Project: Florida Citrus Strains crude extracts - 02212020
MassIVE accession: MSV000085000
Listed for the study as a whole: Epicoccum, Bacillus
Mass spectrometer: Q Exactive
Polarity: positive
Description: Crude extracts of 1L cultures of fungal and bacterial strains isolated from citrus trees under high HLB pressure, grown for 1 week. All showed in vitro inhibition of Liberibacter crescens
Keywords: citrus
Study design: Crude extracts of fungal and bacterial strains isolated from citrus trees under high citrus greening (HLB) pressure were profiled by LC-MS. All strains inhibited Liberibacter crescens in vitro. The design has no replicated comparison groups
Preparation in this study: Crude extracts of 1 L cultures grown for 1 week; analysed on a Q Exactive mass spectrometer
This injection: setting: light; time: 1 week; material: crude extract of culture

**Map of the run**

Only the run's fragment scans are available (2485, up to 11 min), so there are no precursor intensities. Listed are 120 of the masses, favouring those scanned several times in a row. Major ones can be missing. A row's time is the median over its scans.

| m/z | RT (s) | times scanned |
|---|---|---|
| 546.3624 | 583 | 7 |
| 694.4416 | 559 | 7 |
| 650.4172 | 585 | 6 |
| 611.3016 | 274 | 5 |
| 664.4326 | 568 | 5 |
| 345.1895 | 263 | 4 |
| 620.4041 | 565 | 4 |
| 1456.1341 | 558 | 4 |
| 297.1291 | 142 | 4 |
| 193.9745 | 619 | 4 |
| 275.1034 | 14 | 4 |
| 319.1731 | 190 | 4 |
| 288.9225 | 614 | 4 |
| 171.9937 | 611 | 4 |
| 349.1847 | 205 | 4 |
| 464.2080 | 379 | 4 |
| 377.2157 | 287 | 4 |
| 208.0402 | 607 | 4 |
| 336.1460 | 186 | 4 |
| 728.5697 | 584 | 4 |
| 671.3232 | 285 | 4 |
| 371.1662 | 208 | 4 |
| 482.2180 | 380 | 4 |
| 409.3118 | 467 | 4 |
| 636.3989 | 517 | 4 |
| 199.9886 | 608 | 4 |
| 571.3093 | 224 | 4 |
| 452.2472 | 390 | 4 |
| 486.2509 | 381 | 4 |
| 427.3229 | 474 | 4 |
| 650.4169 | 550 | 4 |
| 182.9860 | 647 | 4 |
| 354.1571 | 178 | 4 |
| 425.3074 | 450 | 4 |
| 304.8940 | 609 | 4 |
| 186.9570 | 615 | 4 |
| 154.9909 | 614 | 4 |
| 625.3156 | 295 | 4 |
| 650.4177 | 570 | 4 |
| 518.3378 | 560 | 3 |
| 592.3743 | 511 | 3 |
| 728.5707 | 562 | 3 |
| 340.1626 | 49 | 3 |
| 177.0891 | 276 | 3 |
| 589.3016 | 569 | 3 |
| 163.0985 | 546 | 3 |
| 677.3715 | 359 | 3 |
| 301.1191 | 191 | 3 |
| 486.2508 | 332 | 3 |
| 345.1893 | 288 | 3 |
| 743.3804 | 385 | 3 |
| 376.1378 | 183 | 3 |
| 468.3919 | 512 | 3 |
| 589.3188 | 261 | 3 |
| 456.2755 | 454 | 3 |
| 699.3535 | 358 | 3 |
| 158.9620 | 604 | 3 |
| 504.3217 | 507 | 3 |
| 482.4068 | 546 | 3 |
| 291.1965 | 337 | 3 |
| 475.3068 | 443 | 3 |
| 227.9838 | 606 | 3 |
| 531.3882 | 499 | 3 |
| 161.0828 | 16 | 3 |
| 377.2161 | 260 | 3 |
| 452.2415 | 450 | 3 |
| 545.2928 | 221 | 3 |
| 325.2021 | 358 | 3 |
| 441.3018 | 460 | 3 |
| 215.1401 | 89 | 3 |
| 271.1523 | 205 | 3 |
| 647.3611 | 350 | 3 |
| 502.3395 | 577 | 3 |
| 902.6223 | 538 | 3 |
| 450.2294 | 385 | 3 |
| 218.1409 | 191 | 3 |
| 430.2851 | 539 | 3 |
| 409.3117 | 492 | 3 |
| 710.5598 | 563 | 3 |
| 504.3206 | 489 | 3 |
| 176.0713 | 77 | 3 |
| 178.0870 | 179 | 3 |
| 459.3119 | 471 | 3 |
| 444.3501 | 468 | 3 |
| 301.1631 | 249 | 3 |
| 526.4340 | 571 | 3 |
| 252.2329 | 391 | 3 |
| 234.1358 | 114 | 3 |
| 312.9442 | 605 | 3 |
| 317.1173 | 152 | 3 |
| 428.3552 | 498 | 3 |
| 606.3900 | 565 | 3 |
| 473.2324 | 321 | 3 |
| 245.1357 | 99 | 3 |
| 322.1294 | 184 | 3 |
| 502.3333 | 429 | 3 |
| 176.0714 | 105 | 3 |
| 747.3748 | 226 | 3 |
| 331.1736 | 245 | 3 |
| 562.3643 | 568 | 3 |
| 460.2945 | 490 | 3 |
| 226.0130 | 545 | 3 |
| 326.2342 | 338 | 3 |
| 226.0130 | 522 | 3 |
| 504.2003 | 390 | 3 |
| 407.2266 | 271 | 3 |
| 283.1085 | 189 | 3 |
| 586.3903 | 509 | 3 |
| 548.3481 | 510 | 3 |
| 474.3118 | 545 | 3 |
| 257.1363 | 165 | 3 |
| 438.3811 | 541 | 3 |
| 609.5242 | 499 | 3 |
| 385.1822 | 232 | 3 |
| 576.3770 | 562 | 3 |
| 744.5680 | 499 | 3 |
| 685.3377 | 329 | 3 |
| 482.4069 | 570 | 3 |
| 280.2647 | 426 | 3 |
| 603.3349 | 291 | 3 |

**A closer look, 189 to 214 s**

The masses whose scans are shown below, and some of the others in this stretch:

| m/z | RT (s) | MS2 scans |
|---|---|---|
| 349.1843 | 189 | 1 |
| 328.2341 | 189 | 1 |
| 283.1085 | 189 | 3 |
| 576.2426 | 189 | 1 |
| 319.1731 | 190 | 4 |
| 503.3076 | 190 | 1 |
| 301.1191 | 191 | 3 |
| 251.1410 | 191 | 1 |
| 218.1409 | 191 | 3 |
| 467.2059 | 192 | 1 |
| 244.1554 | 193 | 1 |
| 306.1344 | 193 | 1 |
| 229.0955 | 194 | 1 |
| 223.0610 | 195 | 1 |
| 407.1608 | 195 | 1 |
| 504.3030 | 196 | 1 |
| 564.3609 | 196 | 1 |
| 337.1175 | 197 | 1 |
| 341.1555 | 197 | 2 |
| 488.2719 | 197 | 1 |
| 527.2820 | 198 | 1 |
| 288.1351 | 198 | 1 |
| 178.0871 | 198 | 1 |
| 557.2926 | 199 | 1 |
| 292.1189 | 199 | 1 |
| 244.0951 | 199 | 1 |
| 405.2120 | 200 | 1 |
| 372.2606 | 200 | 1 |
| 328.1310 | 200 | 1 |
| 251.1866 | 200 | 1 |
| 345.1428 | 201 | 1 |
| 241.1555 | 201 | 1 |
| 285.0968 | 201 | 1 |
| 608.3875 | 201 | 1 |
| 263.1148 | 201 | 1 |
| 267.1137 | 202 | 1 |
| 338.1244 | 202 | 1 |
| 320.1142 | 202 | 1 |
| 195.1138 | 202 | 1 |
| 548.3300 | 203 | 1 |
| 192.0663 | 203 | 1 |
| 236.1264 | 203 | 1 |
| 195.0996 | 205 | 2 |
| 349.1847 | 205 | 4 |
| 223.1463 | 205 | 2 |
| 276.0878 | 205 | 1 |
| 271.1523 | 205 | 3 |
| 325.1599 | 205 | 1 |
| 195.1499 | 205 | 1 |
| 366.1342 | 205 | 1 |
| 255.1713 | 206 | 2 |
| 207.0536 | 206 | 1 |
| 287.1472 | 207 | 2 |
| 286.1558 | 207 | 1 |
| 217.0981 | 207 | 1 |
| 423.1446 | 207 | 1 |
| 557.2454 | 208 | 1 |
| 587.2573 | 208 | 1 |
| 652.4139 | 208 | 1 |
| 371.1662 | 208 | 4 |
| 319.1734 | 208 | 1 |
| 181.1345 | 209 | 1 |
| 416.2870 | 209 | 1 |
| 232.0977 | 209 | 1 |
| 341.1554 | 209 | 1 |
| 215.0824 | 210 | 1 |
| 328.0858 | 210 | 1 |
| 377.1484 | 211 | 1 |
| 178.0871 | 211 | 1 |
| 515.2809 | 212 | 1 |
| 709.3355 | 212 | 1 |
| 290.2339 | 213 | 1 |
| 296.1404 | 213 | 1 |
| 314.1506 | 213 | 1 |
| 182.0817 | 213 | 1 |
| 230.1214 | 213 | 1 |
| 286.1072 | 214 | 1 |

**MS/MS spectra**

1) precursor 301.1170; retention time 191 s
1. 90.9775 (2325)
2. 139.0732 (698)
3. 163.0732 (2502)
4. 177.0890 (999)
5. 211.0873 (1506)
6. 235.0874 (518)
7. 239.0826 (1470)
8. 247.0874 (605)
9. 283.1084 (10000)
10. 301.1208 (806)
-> Ion formula probably C14H18N2NaO4+. Another ion of the same compound would help confirm this.

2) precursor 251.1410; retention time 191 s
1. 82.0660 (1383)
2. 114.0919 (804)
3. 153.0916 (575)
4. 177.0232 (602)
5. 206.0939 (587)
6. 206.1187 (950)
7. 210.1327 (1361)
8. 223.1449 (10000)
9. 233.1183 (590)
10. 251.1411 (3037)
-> Small ions: 114.0919 C6H12NO+, 82.0660 C5H8N+.

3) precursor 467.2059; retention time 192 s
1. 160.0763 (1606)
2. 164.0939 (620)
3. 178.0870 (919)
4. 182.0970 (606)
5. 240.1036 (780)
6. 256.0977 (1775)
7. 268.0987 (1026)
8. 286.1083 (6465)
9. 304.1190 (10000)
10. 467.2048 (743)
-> Tentative formulas, best first: C23H27N6O5+ 0.23. Small ions: 164.0939 C7H10N5+.

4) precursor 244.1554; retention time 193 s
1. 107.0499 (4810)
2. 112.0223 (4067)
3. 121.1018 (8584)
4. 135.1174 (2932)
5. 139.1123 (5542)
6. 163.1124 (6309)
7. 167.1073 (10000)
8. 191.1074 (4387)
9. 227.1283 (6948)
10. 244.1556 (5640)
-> Ion formula C12H22NO4+; adduct and structure open.
Assigned peaks: 107.0499 = C7H7O+ | 121.1018 = C9H13+ | 135.1174 = C10H15+ | 139.1123 = C9H15O+ | 163.1124 = C11H15O+ | 167.1073 = C10H15O2+ loss of C2H7NO2 | 191.1074 = C12H15O2+ loss of 2 H2O + NH3 | 227.1283 = C12H19O4+ loss of NH3 | 244.1556 = C12H22NO4+ (precursor)

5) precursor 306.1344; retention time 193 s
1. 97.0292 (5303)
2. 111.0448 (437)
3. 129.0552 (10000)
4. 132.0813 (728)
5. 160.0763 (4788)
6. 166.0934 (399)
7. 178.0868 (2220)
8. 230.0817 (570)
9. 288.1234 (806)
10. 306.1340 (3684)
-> Ion formula probably C16H20NO5+.
Assigned peaks: 97.0292 = C5H5O2+ | 111.0448 = C6H7O2+ | 129.0552 = C6H9O3+ | 132.0813 = C9H10N+ | 160.0763 = C10H10NO+ | 178.0868 = C10H12NO2+ | 230.0817 = C13H12NO3+ loss of C3H8O2 | 288.1234 = C16H18NO4+ loss of H2O | 306.1340 = C16H20NO5+ (precursor)

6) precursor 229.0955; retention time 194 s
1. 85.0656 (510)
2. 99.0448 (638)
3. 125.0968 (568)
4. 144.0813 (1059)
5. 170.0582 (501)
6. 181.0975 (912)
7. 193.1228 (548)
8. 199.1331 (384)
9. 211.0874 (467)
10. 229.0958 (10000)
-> [M+Na]+ of C11H14N2O2; best candidate, uncertain: N-Acetylkynuramine, CC(=O)NCCC(=O)c1ccccc1N. Another ion of the same compound would help confirm this.
Assigned peaks: 85.0656 = C5H9O+ | 99.0448 = C5H7O2+ | 125.0968 = C8H13O+ | 144.0813 = C10H10N+ loss of CH4NNaO2 | 170.0582 = C9H9NNaO+ loss of C2H5NO | 181.0975 = C9H13N2O2+ loss of C2HNa | 229.0958 = C11H14N2NaO2+ (precursor)

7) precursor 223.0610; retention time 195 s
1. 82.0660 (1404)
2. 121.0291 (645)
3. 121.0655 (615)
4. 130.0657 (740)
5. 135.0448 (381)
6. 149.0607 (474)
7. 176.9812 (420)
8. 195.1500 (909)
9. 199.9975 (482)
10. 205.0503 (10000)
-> Ion formula probably C11H11O5+. This spectrum alone may not be enough to confirm it.
Assigned peaks: 121.0291 = C7H5O2+ | 121.0655 = C8H9O+ | 149.0607 = C9H9O2+ loss of C2H2O3 | 205.0503 = C11H9O4+ loss of H2O

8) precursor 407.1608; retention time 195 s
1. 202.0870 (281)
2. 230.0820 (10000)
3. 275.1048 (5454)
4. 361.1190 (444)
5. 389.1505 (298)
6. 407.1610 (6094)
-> Tentative formulas, best first: C21H22F3N2O3+ 0.57; C23H23N2O5+ 0.25; C15H27N4O7S+ 0.12. The first would be C21H21F3N2O3 as [M+H]+. If C21H22F3N2O3+: assigned ions: 361.1190 C19H16F3N2O2+, 275.1048 C17H14F3+, 230.0820 C13H12NO3+.

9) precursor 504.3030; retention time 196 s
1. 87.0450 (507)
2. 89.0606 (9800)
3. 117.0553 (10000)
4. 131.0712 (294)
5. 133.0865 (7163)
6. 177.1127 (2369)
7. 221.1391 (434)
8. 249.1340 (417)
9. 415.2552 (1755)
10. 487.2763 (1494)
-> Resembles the [M+NH4]+ spectrum of undecaethylene glycol (OCCOCCOCCOCCOCCOCCOCCOCCOCCOCCOCCO, m/z 520.3328); the precursor differs by -CH4. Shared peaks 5, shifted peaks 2. Ion C21H46NO12+, neutral C21H42O12. The link is tentative.
Assigned peaks: 87.0450 = C4H7O2+ | 89.0606 = C4H9O2+ | 117.0553 = C5H9O3+ | 131.0712 = C6H11O3+ | 133.0865 = C6H13O3+ | 177.1127 = C8H17O4+ | 221.1391 = C10H21O5+ | 487.2763 = C21H43O12+ loss of NH3

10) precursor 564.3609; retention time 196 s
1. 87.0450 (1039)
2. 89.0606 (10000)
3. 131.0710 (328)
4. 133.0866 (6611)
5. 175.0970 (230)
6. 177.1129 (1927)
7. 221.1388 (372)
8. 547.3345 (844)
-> C24H50O13, seen as [M+NH4]+. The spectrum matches dodecaethylene glycol, OCCOCCOCCOCCOCCOCCOCCOCCOCCOCCOCCOCCO (MSI level 2).
Assigned peaks: 87.0450 = C4H7O2+ | 89.0606 = C4H9O2+ (*CCOCCO) | 131.0710 = C6H11O3+ | 133.0866 = C6H13O3+ (*CCOCCOCCO) | 175.0970 = C8H15O4+ | 177.1129 = C8H17O4+ (*CCOCCOCCOCCO) | 221.1388 = C10H21O5+ (*CCOCCOCCOCCOCCO) | 547.3345 = C24H51O13+ loss of NH3

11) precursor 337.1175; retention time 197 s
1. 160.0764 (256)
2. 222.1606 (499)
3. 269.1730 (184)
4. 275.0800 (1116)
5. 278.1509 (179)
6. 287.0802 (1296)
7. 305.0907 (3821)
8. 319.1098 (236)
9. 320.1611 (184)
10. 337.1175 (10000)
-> C17H18N2NaO4+; most likely C17H18N2O4 as [M+Na]+. No structure assigned.
Assigned peaks: 160.0764 = C10H10NO+ | 275.0800 = C15H12N2NaO2+ loss of C2H6O2 | 305.0907 = C16H14N2NaO3+ loss of CH4O | 337.1175 = C17H18N2NaO4+ (precursor)
Candidates for C17H18N2O4 [M+Na]+, with the chance of each: 16% COC(CC(=O)c1nccc2c1[nH]c1ccccc12)C(O)CO (in silico) | 84% other

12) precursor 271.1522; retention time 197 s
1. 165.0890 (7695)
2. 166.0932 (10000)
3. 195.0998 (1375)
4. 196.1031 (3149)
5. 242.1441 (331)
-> Ion formula probably C10H19N6O3+. Another ion of the same compound would help confirm this.

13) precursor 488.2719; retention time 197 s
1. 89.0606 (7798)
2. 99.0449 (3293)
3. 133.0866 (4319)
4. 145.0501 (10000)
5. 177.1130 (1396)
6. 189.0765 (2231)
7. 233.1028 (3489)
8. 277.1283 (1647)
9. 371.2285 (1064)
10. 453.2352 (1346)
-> C20H42NO12+; most likely C20H38O12 as [M+NH4]+. No structure assigned.
Assigned peaks: 89.0606 = C4H9O2+ | 99.0449 = C5H7O2+ | 133.0866 = C6H13O3+ | 145.0501 = C6H9O4+ | 177.1130 = C8H17O4+ | 189.0765 = C8H13O5+ | 233.1028 = C10H17O6+ | 371.2285 = C16H35O9+ | 453.2352 = C20H37O11+ loss of H2O + NH3
Candidates for C20H38O12 [M+NH4]+, with the chance of each: 19% O=C(O)CCC(=O)OCCOCCOCCOCCOCCOCCOCCOCCO (in silico) | 81% other

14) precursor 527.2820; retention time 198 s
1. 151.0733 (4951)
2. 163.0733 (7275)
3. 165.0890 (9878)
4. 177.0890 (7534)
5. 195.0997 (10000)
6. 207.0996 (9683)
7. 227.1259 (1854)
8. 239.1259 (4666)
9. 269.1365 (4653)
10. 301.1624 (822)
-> No confident match or formula.

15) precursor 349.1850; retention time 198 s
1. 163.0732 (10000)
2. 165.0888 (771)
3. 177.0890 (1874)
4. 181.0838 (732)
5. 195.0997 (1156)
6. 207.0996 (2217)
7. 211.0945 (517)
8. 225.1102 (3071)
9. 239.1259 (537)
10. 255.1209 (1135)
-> Tentatively COCN(CO)c1nc(N(CO)CO)nc(N(COC)COC)n1 or a related isomer (C12H24N6O6, [M+H]+). Class: Organonitrogen compounds.
Assigned peaks: 163.0732 = C6H7N6+ | 177.0890 = C7H9N6+ | 207.0996 = C7H15N2O5+ | 211.0945 = C6H15N2O6+ | 225.1102 = C7H17N2O6+ | 255.1209 = C9H15N6O3+

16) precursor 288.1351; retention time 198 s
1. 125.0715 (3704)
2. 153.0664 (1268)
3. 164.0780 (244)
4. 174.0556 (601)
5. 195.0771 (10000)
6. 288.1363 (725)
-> Ion formula C15H18N3O3+; adduct and structure open.
Assigned peaks: 125.0715 = C6H9N2O+ | 153.0664 = C7H9N2O2+ | 174.0556 = C10H8NO2+ | 195.0771 = C9H11N2O3+ loss of C6H7N | 288.1363 = C15H18N3O3+ (precursor)

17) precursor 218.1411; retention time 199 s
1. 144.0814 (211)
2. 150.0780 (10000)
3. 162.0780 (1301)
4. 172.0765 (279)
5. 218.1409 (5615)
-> C11H16N5+; most likely C11H15N5 as [M+H]+. No structure assigned.
Assigned peaks: 150.0780 = C6H8N5+ loss of C5H8 | 162.0780 = C7H8N5+ loss of C4H8 | 218.1409 = C11H16N5+ (precursor)
Candidates for C11H15N5 [M+H]+, with the chance of each: 26% 7-methyl-N-(3-methylbut-2-enyl)purin-6-amine, CC(C)=CCNc1ncnc2ncn(C)c12 | 23% 9-methyl-N-(3-methylbut-2-enyl)purin-6-amine, CC(C)=CCNc1ncnc2c1ncn2C | 51% other

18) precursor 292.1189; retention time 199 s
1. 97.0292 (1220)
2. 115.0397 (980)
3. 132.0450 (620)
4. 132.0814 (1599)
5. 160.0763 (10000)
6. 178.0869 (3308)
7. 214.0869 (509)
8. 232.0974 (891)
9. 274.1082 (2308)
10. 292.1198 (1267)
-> Ion formula C15H18NO5+; adduct and structure open.
Assigned peaks: 97.0292 = C5H5O2+ | 115.0397 = C5H7O3+ | 132.0450 = C8H6NO+ | 132.0814 = C9H10N+ | 160.0763 = C10H10NO+ | 178.0869 = C10H12NO2+ | 214.0869 = C13H12NO2+ loss of C2H6O3 | 232.0974 = C13H14NO3+ loss of C2H4O2 | 274.1082 = C15H16NO4+ loss of H2O | 292.1198 = C15H18NO5+ (precursor)

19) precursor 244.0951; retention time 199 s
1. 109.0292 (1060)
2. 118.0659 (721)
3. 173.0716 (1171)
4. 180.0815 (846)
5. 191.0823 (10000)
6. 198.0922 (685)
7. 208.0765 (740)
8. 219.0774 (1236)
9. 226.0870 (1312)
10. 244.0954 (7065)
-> Small ions: 118.0659 C8H8N+, 109.0292 C6H5O2+.

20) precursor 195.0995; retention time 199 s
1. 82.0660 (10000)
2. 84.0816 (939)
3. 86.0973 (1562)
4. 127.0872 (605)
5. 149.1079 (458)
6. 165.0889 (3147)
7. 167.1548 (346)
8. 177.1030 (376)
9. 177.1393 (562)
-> Tentative formulas, best first: C7H11N6O+ 0.38. Mass differences fit CH2O to 165.0889. Small ions: 127.0872 C6H11N2O+.

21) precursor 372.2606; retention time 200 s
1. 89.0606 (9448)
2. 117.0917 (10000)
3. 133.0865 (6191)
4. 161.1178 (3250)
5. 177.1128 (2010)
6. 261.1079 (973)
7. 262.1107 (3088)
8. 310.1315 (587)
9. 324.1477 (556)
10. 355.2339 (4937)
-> [M+NH4]+ of C16H34O8; best candidate, uncertain: CCOCCOCCOCCOCCOCCOCCOCCO. Class: Organooxygen compounds.
Assigned peaks: 89.0606 = C4H9O2+ | 117.0917 = C6H13O2+ | 133.0865 = C6H13O3+ | 161.1178 = C8H17O3+ | 177.1128 = C8H17O4+ | 355.2339 = C16H35O8+ loss of NH3
Candidates for C16H34O8 [M+NH4]+, with the chance of each: 70% CCOCCOCCOCCOCCOCCOCCOCCO | 30% other

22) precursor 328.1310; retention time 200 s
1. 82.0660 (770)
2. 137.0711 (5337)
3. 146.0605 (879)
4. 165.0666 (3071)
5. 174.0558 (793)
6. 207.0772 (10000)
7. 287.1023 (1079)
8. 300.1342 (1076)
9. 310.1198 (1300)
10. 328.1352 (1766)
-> C17H18N3O4+; most likely C17H17N3O4 as [M+H]+. No structure assigned.
Assigned peaks: 82.0660 = C5H8N+ | 137.0711 = C7H9N2O+ | 146.0605 = C9H8NO+ | 165.0666 = C8H9N2O2+ | 174.0558 = C10H8NO2+ | 207.0772 = C10H11N2O3+ | 310.1198 = C17H16N3O3+ loss of H2O

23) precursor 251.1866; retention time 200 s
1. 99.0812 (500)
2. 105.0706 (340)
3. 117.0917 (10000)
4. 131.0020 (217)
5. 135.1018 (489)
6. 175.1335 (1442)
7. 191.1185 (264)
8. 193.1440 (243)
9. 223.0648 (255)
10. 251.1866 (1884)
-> C12H27O5+; most likely C12H26O5 as [M+H]+. No structure assigned. Class: Organooxygen compounds.
Assigned peaks: 99.0812 = C6H11O+ | 117.0917 = C6H13O2+ | 135.1018 = C6H15O3+ | 175.1335 = C9H19O3+ loss of C3H8O2 | 251.1866 = C12H27O5+ (precursor)
Candidates for C12H26O5 [M+H]+, with the chance of each: 29% CC(O)COCC(C)OC(C)COCC(C)O | 18% Tetrapropylene glycol, CC(O)COC(C)COC(C)COC(C)CO | 17% CC(O)COC(C)COCC(C)OCC(C)O | 9% 1-[2-[2-(2-hydroxypropoxy)propoxy]propoxy]propan-2-ol, CC(O)COCC(C)OCC(C)OCC(C)O | 9% 3-[3-[3-(3-hydroxypropoxy)propoxy]propoxy]propan-1-ol, OCCCOCCCOCCCOCCCO | 18% other

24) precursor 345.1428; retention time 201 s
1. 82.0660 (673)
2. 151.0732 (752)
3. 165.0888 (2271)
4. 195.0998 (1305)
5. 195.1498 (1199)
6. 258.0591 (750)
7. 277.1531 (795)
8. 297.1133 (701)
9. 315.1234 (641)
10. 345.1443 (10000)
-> Small ions: 82.0660 C5H8N+.

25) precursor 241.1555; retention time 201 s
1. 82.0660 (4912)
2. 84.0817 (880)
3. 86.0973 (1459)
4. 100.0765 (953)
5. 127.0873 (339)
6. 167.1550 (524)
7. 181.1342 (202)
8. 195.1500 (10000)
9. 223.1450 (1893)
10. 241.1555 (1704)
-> Ion formula C12H21N2O3+; adduct and structure open.
Assigned peaks: 82.0660 = C5H8N+ | 84.0817 = C5H10N+ | 86.0973 = C5H12N+ | 100.0765 = C5H10NO+ | 167.1550 = C10H19N2+ loss of C2H2O3 | 195.1500 = C11H19N2O+ loss of CH2O2 | 223.1450 = C12H19N2O2+ loss of H2O | 241.1555 = C12H21N2O3+ (precursor)

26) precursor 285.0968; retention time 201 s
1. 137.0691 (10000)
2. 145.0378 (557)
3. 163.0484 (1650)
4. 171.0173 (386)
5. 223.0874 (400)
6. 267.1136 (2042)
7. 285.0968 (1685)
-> C12H14N4NaO3+; most likely C12H14N4O3 as [M+Na]+. No structure assigned.
Assigned peaks: 137.0691 = C5H10N2NaO+ | 145.0378 = C6H6N2NaO+ | 163.0484 = C6H8N2NaO2+ | 285.0968 = C12H14N4NaO3+ (precursor)

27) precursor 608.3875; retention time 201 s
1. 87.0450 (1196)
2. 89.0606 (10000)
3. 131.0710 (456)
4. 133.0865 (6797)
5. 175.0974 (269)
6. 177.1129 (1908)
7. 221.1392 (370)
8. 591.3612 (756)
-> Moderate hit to HO-PEG13-OH, OCCOCCOCCOCCOCCOCCOCCOCCOCCOCCOCCOCCOCCO; C26H54O14 as [M+NH4]+. The formula is firmer than the structure.
Assigned peaks: 87.0450 = C4H7O2+ | 89.0606 = C4H9O2+ | 133.0865 = C6H13O3+ | 177.1129 = C8H17O4+ | 221.1392 = C10H21O5+

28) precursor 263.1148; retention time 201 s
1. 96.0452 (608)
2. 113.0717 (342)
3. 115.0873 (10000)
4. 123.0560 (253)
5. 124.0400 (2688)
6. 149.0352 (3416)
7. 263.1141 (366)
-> Appears at about the same time as scan 26, and together they fit one molecule, C12H14N4O3, as [M+Na]+ there and [M+H]+ here. That would make the ion C12H15N4O3+.
Assigned peaks: 96.0452 = C5H6NO+ | 115.0873 = C5H11N2O+ | 124.0400 = C6H6NO2+ | 149.0352 = C7H5N2O2+ | 263.1141 = C12H15N4O3+ (precursor)
Candidates for C12H14N4O3 [M+H]+, with the chance of each: 11% O=C(NC(=O)c1ccccn1)NC1CCCNC1=O (in silico) | 89% other

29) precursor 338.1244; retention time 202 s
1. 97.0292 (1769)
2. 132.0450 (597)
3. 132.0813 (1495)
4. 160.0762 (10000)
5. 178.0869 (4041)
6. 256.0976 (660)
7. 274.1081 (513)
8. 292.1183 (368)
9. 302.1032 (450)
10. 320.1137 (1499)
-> C16H20NO7+; most likely C16H19NO7 as [M+H]+. No structure assigned.
Assigned peaks: 97.0292 = C5H5O2+ | 132.0450 = C8H6NO+ | 132.0813 = C9H10N+ | 160.0762 = C10H10NO+ | 178.0869 = C10H12NO2+ | 256.0976 = C15H14NO3+ | 274.1081 = C15H16NO4+ loss of CH2O2 + H2O | 302.1032 = C16H16NO5+ loss of 2 H2O | 320.1137 = C16H18NO6+ loss of H2O

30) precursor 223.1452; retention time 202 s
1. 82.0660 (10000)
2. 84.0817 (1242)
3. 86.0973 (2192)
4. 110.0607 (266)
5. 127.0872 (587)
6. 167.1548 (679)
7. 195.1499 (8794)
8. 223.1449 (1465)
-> Ion formula C12H19N2O2+; adduct and structure open. Class: Carboxylic acids and derivatives.
Assigned peaks: 82.0660 = C5H8N+ | 84.0817 = C5H10N+ | 86.0973 = C5H12N+ | 127.0872 = C6H11N2O+ loss of C6H8O | 167.1548 = C10H19N2+ loss of C2O2 | 195.1499 = C11H19N2O+ loss of CO | 223.1449 = C12H19N2O2+ (precursor)

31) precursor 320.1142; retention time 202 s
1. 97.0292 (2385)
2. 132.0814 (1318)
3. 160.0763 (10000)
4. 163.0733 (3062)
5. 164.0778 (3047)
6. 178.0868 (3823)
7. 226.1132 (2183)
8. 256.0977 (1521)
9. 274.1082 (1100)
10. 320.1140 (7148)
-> Elutes with scan 29, and together they fit one molecule, C16H19NO7, as [M+H]+ there and [M+H-H2O]+ here. The ion is then C16H18NO6+.
Assigned peaks: 97.0292 = C5H5O2+ | 132.0814 = C9H10N+ | 160.0763 = C10H10NO+ | 178.0868 = C10H12NO2+ | 256.0977 = C15H14NO3+ loss of CH2O2 + H2O | 274.1082 = C15H16NO4+ loss of CH2O2 | 320.1140 = C16H18NO6+ (precursor)

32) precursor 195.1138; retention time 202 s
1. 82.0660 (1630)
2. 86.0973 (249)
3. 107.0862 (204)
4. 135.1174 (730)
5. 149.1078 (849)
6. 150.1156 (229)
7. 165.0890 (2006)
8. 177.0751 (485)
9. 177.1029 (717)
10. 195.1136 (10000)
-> C10H15N2O2+; most likely C10H14N2O2 as [M+H]+. No structure assigned.
Assigned peaks: 82.0660 = C5H8N+ | 86.0973 = C5H12N+ | 107.0862 = C8H11+ loss of C2H4N2O2 | 149.1078 = C9H13N2+ loss of CH2O2 | 150.1156 = C9H14N2+• | 177.1029 = C10H13N2O+ loss of H2O | 195.1136 = C10H15N2O2+ (precursor)

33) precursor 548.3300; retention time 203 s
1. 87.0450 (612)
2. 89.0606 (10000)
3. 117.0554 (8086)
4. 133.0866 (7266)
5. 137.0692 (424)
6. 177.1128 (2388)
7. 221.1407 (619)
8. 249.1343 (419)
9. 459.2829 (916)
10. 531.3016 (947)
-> Likely COC(=O)COCCOCCOCCOCCOCCOCCOCCOCCOCCOCCO (C23H46O13, [M+NH4]+). Class: Carboxylic acids and derivatives.
Assigned peaks: 87.0450 = C4H7O2+ | 89.0606 = C4H9O2+ (*CCOCCO) | 117.0554 = C5H9O3+ | 133.0866 = C6H13O3+ (*CCOCCOCCO) | 177.1128 = C8H17O4+ (*CCOCCOCCOCCO) | 249.1343 = C11H21O6+ | 459.2829 = C20H43O11+ loss of C3H7NO2
Candidates for C23H46O13 [M+NH4]+, with the chance of each: 72% COC(=O)COCCOCCOCCOCCOCCOCCOCCOCCOCCOCCO | 4% O=C(O)CCOCCOCCOCCOCCOCCOCCOCCOCCOCCOCCO | 24% other

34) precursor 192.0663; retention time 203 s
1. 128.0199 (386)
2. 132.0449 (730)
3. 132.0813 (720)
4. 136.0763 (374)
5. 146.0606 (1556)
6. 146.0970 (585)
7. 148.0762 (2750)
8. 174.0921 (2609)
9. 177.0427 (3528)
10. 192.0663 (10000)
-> C10H10NO3+; most likely C10H9NO3 as [M+H]+. No structure assigned.
Assigned peaks: 132.0449 = C8H6NO+ loss of C2H4O2 | 136.0763 = C8H10NO+ loss of C2O2 | 146.0606 = C9H8NO+ loss of CH2O2 | 148.0762 = C9H10NO+ loss of CO2 | 177.0427 = C9H7NO3+• | 192.0663 = C10H10NO3+ (precursor)

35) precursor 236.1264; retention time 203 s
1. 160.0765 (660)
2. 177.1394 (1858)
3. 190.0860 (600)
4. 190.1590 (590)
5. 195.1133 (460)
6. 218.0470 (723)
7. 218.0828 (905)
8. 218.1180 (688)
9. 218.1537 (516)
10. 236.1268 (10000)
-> Unknown.

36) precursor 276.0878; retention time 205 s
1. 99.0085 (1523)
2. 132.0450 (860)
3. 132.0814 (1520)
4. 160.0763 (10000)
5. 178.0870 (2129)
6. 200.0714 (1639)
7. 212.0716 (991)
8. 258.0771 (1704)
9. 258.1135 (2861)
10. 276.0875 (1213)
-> C14H14NO5+; most likely C14H13NO5 as [M+H]+. No structure assigned.
Assigned peaks: 99.0085 = C4H3O3+ | 132.0450 = C8H6NO+ | 132.0814 = C9H10N+ | 160.0763 = C10H10NO+ | 178.0870 = C10H12NO2+ loss of C4H2O3 | 200.0714 = C12H10NO2+ loss of C2H4O3 | 212.0716 = C13H10NO2+ loss of CH2O2 + H2O | 258.0771 = C14H12NO4+ loss of H2O | 276.0875 = C14H14NO5+ (precursor)

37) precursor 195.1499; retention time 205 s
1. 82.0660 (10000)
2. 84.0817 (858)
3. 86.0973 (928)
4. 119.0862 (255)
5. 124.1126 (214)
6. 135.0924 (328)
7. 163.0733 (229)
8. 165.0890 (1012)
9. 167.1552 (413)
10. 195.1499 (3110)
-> Ion formula C11H19N2O+; adduct and structure open.
Assigned peaks: 82.0660 = C5H8N+ | 84.0817 = C5H10N+ | 86.0973 = C5H12N+ | 167.1552 = C10H19N2+ loss of CO | 195.1499 = C11H19N2O+ (precursor)

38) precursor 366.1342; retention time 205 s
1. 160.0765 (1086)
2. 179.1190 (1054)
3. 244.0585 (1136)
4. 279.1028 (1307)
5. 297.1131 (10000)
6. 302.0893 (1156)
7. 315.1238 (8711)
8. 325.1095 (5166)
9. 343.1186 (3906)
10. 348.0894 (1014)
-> Tentative formulas, best first: C21H20NO5+ 0.68; C13H24N3O7S+ 0.24. The first would be C21H19NO5 as [M+H]+. If C21H20NO5+: peaks explained: 325.1095 C19H17O5+, 297.1131 C18H17O4+, 279.1028 C18H15O3+, 160.0765 C10H10NO+.

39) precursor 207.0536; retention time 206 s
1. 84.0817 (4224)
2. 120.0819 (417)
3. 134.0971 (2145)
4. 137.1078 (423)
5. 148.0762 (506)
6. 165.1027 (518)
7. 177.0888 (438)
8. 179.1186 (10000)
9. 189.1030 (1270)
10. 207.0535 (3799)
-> Small ions: 84.0817 C5H10N+. Possible markers: 84.0817 (lysine or pipecolate immonium).

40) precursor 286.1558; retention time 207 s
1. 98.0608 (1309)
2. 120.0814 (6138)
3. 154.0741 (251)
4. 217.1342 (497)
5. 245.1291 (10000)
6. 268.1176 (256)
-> Ion formula probably C16H20N3O2+.
Assigned peaks: 98.0608 = C5H8NO+ | 120.0814 = C8H10N+ | 217.1342 = C13H17N2O+ loss of C3H3NO | 245.1291 = C14H17N2O2+ loss of C2H3N

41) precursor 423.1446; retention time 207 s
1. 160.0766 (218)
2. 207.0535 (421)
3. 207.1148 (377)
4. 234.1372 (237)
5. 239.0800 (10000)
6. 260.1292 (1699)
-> Tentative formulas, best first: C16H27N2O9S+ 0.23.

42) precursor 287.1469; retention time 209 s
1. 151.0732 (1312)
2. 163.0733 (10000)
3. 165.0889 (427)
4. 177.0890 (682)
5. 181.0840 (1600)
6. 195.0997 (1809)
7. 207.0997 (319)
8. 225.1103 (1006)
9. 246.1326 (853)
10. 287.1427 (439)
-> No confident match or formula.

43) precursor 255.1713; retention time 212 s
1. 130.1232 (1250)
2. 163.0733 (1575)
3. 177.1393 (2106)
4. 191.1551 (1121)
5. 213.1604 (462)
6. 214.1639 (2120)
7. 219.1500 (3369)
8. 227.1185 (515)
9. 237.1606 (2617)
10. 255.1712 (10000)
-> C13H23N2O3+; most likely C13H22N2O3 as [M+H]+. No structure assigned.
Assigned peaks: 130.1232 = C7H16NO+ | 177.1393 = C11H17N2+ loss of C2H6O3 | 191.1551 = C12H19N2+ loss of CH2O2 + H2O | 213.1604 = C11H21N2O2+ loss of C2H2O | 219.1500 = C13H19N2O+ loss of 2 H2O | 237.1606 = C13H21N2O2+ loss of H2O | 255.1712 = C13H23N2O3+ (precursor)

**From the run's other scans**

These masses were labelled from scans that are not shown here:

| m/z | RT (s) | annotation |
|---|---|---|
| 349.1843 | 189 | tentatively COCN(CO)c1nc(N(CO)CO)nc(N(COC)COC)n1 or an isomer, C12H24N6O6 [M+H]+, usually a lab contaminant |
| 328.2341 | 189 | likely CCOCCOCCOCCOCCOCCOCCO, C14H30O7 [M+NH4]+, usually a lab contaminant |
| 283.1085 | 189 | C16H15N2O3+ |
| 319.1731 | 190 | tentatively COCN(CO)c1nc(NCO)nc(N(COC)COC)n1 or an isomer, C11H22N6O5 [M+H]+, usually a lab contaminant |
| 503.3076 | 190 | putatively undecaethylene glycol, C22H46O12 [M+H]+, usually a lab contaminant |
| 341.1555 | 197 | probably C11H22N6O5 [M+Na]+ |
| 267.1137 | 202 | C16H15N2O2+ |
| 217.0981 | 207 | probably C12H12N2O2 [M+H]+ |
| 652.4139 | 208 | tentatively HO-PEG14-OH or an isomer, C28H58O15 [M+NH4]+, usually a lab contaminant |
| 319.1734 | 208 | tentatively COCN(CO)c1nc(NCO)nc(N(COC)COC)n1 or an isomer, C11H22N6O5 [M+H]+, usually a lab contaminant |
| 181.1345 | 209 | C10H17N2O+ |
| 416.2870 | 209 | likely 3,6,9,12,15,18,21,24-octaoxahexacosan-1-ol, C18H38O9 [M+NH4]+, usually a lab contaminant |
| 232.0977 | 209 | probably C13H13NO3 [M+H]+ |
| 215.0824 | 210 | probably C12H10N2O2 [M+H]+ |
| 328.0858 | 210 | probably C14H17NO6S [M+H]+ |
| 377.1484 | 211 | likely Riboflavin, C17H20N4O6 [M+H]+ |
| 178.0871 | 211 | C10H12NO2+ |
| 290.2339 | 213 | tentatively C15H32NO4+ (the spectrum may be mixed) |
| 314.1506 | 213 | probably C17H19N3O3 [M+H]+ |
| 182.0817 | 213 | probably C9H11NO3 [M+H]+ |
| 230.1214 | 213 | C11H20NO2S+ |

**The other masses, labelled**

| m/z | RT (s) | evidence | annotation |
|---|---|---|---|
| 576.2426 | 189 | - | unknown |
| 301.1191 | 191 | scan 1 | tentatively C14H18N2NaO4+ |
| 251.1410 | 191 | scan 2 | unknown |
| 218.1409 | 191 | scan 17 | probably C11H15N5 [M+H]+ |
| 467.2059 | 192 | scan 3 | unknown |
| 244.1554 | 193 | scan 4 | C12H22NO4+ |
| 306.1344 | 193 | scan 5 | tentatively C16H20NO5+ |
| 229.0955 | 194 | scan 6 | tentatively N-Acetylkynuramine, C11H14N2O2 [M+Na]+ |
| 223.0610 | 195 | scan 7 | tentatively C11H11O5+ |
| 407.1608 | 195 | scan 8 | unknown |
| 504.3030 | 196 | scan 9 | probably C21H42O12 [M+NH4]+ |
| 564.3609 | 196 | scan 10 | putatively dodecaethylene glycol, C24H50O13 [M+NH4]+, usually a lab contaminant |
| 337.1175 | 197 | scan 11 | probably C17H18N2O4 [M+Na]+ |
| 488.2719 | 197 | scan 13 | probably C20H38O12 [M+NH4]+ |
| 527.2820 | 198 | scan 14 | unknown |
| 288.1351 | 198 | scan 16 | C15H18N3O3+ |
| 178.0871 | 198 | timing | probably [M+H-NH3]+ of the molecule that gives 195.1138 (C10H14N2O2) |
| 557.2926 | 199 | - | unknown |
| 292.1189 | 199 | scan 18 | C15H18NO5+ |
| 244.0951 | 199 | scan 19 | unknown |
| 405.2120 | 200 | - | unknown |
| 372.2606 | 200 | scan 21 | tentatively CCOCCOCCOCCOCCOCCOCCOCCO, C16H34O8 [M+NH4]+, usually a lab contaminant |
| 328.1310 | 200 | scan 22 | probably C17H17N3O4 [M+H]+ |
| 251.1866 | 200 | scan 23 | probably C12H26O5 [M+H]+ |
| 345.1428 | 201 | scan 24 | unknown |
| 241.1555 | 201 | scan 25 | C12H21N2O3+ |
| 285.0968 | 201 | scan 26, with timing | probably [M+Na]+ of the molecule that gives 263.1148 (C12H14N4O3) |
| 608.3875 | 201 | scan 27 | tentatively HO-PEG13-OH or an isomer, C26H54O14 [M+NH4]+, usually a lab contaminant |
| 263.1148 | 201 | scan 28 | probably C12H14N4O3 [M+H]+ |
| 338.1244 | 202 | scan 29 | probably C16H19NO7 [M+H]+ |
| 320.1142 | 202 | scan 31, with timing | probably [M+H-H2O]+ of the molecule that gives 338.1244 (C16H19NO7) |
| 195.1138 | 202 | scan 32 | probably C10H14N2O2 [M+H]+ |
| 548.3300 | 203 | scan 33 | likely COC(=O)COCCOCCOCCOCCOCCOCCOCCOCCOCCOCCO, C23H46O13 [M+NH4]+, usually a lab contaminant |
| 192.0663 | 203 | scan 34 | probably C10H9NO3 [M+H]+ |
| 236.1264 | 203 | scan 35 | unknown |
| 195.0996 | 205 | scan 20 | unknown |
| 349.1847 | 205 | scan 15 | tentatively COCN(CO)c1nc(N(CO)CO)nc(N(COC)COC)n1 or an isomer, C12H24N6O6 [M+H]+, usually a lab contaminant |
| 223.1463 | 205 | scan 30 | C12H19N2O2+ |
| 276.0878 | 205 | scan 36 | probably C14H13NO5 [M+H]+ |
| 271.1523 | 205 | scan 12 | tentatively C10H19N6O3+ |
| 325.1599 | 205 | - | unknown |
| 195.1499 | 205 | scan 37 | C11H19N2O+ |
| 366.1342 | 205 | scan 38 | unknown |
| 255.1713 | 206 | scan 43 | probably C13H22N2O3 [M+H]+ |
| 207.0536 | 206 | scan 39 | unknown |
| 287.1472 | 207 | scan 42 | unknown |
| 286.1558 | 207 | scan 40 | tentatively C16H20N3O2+ |
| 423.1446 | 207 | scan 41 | unknown |
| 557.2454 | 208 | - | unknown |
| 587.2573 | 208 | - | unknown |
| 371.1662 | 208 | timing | probably [M+Na]+ of the molecule that gives 349.1847 (tentatively COCN(CO)c1nc(N(CO)CO)nc(N(COC)COC)n1 or an isomer), usually a lab contaminant |
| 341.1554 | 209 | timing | probably [M+Na]+ of the molecule that gives 319.1734 (tentatively COCN(CO)c1nc(NCO)nc(N(COC)COC)n1 or an isomer), usually a lab contaminant |
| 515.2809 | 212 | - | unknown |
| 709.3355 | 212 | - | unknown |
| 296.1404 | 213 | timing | probably [M+H-H2O]+ of the molecule that gives 314.1506 (C17H19N3O3) |
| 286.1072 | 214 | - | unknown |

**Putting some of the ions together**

- At 201 s, 2 masses probably come from one molecule, C12H14N4O3: 263.1148 [M+H]+ and 285.0968 [M+Na]+.
- At 202 s, 2 masses probably come from one molecule, C16H19NO7: 338.1244 [M+H]+ and 320.1142 [M+H-H2O]+.
- At 202 s, 2 masses probably come from one molecule, C10H14N2O2: 195.1138 [M+H]+ and 178.0871 [M+H-NH3]+.
- At 205 s, 2 masses probably come from one molecule, tentatively COCN(CO)c1nc(N(CO)CO)nc(N(COC)COC)n1 or an isomer (C12H24N6O6), usually a lab contaminant: 349.1847 [M+H]+ and 371.1662 [M+Na]+.
- At 208 s, 2 masses probably come from one molecule, tentatively COCN(CO)c1nc(NCO)nc(N(COC)COC)n1 or an isomer (C11H22N6O5), usually a lab contaminant: 319.1734 [M+H]+ and 341.1554 [M+Na]+.
- At 213 s, 2 masses probably come from one molecule, C17H19N3O3: 314.1506 [M+H]+ and 296.1404 [M+H-H2O]+.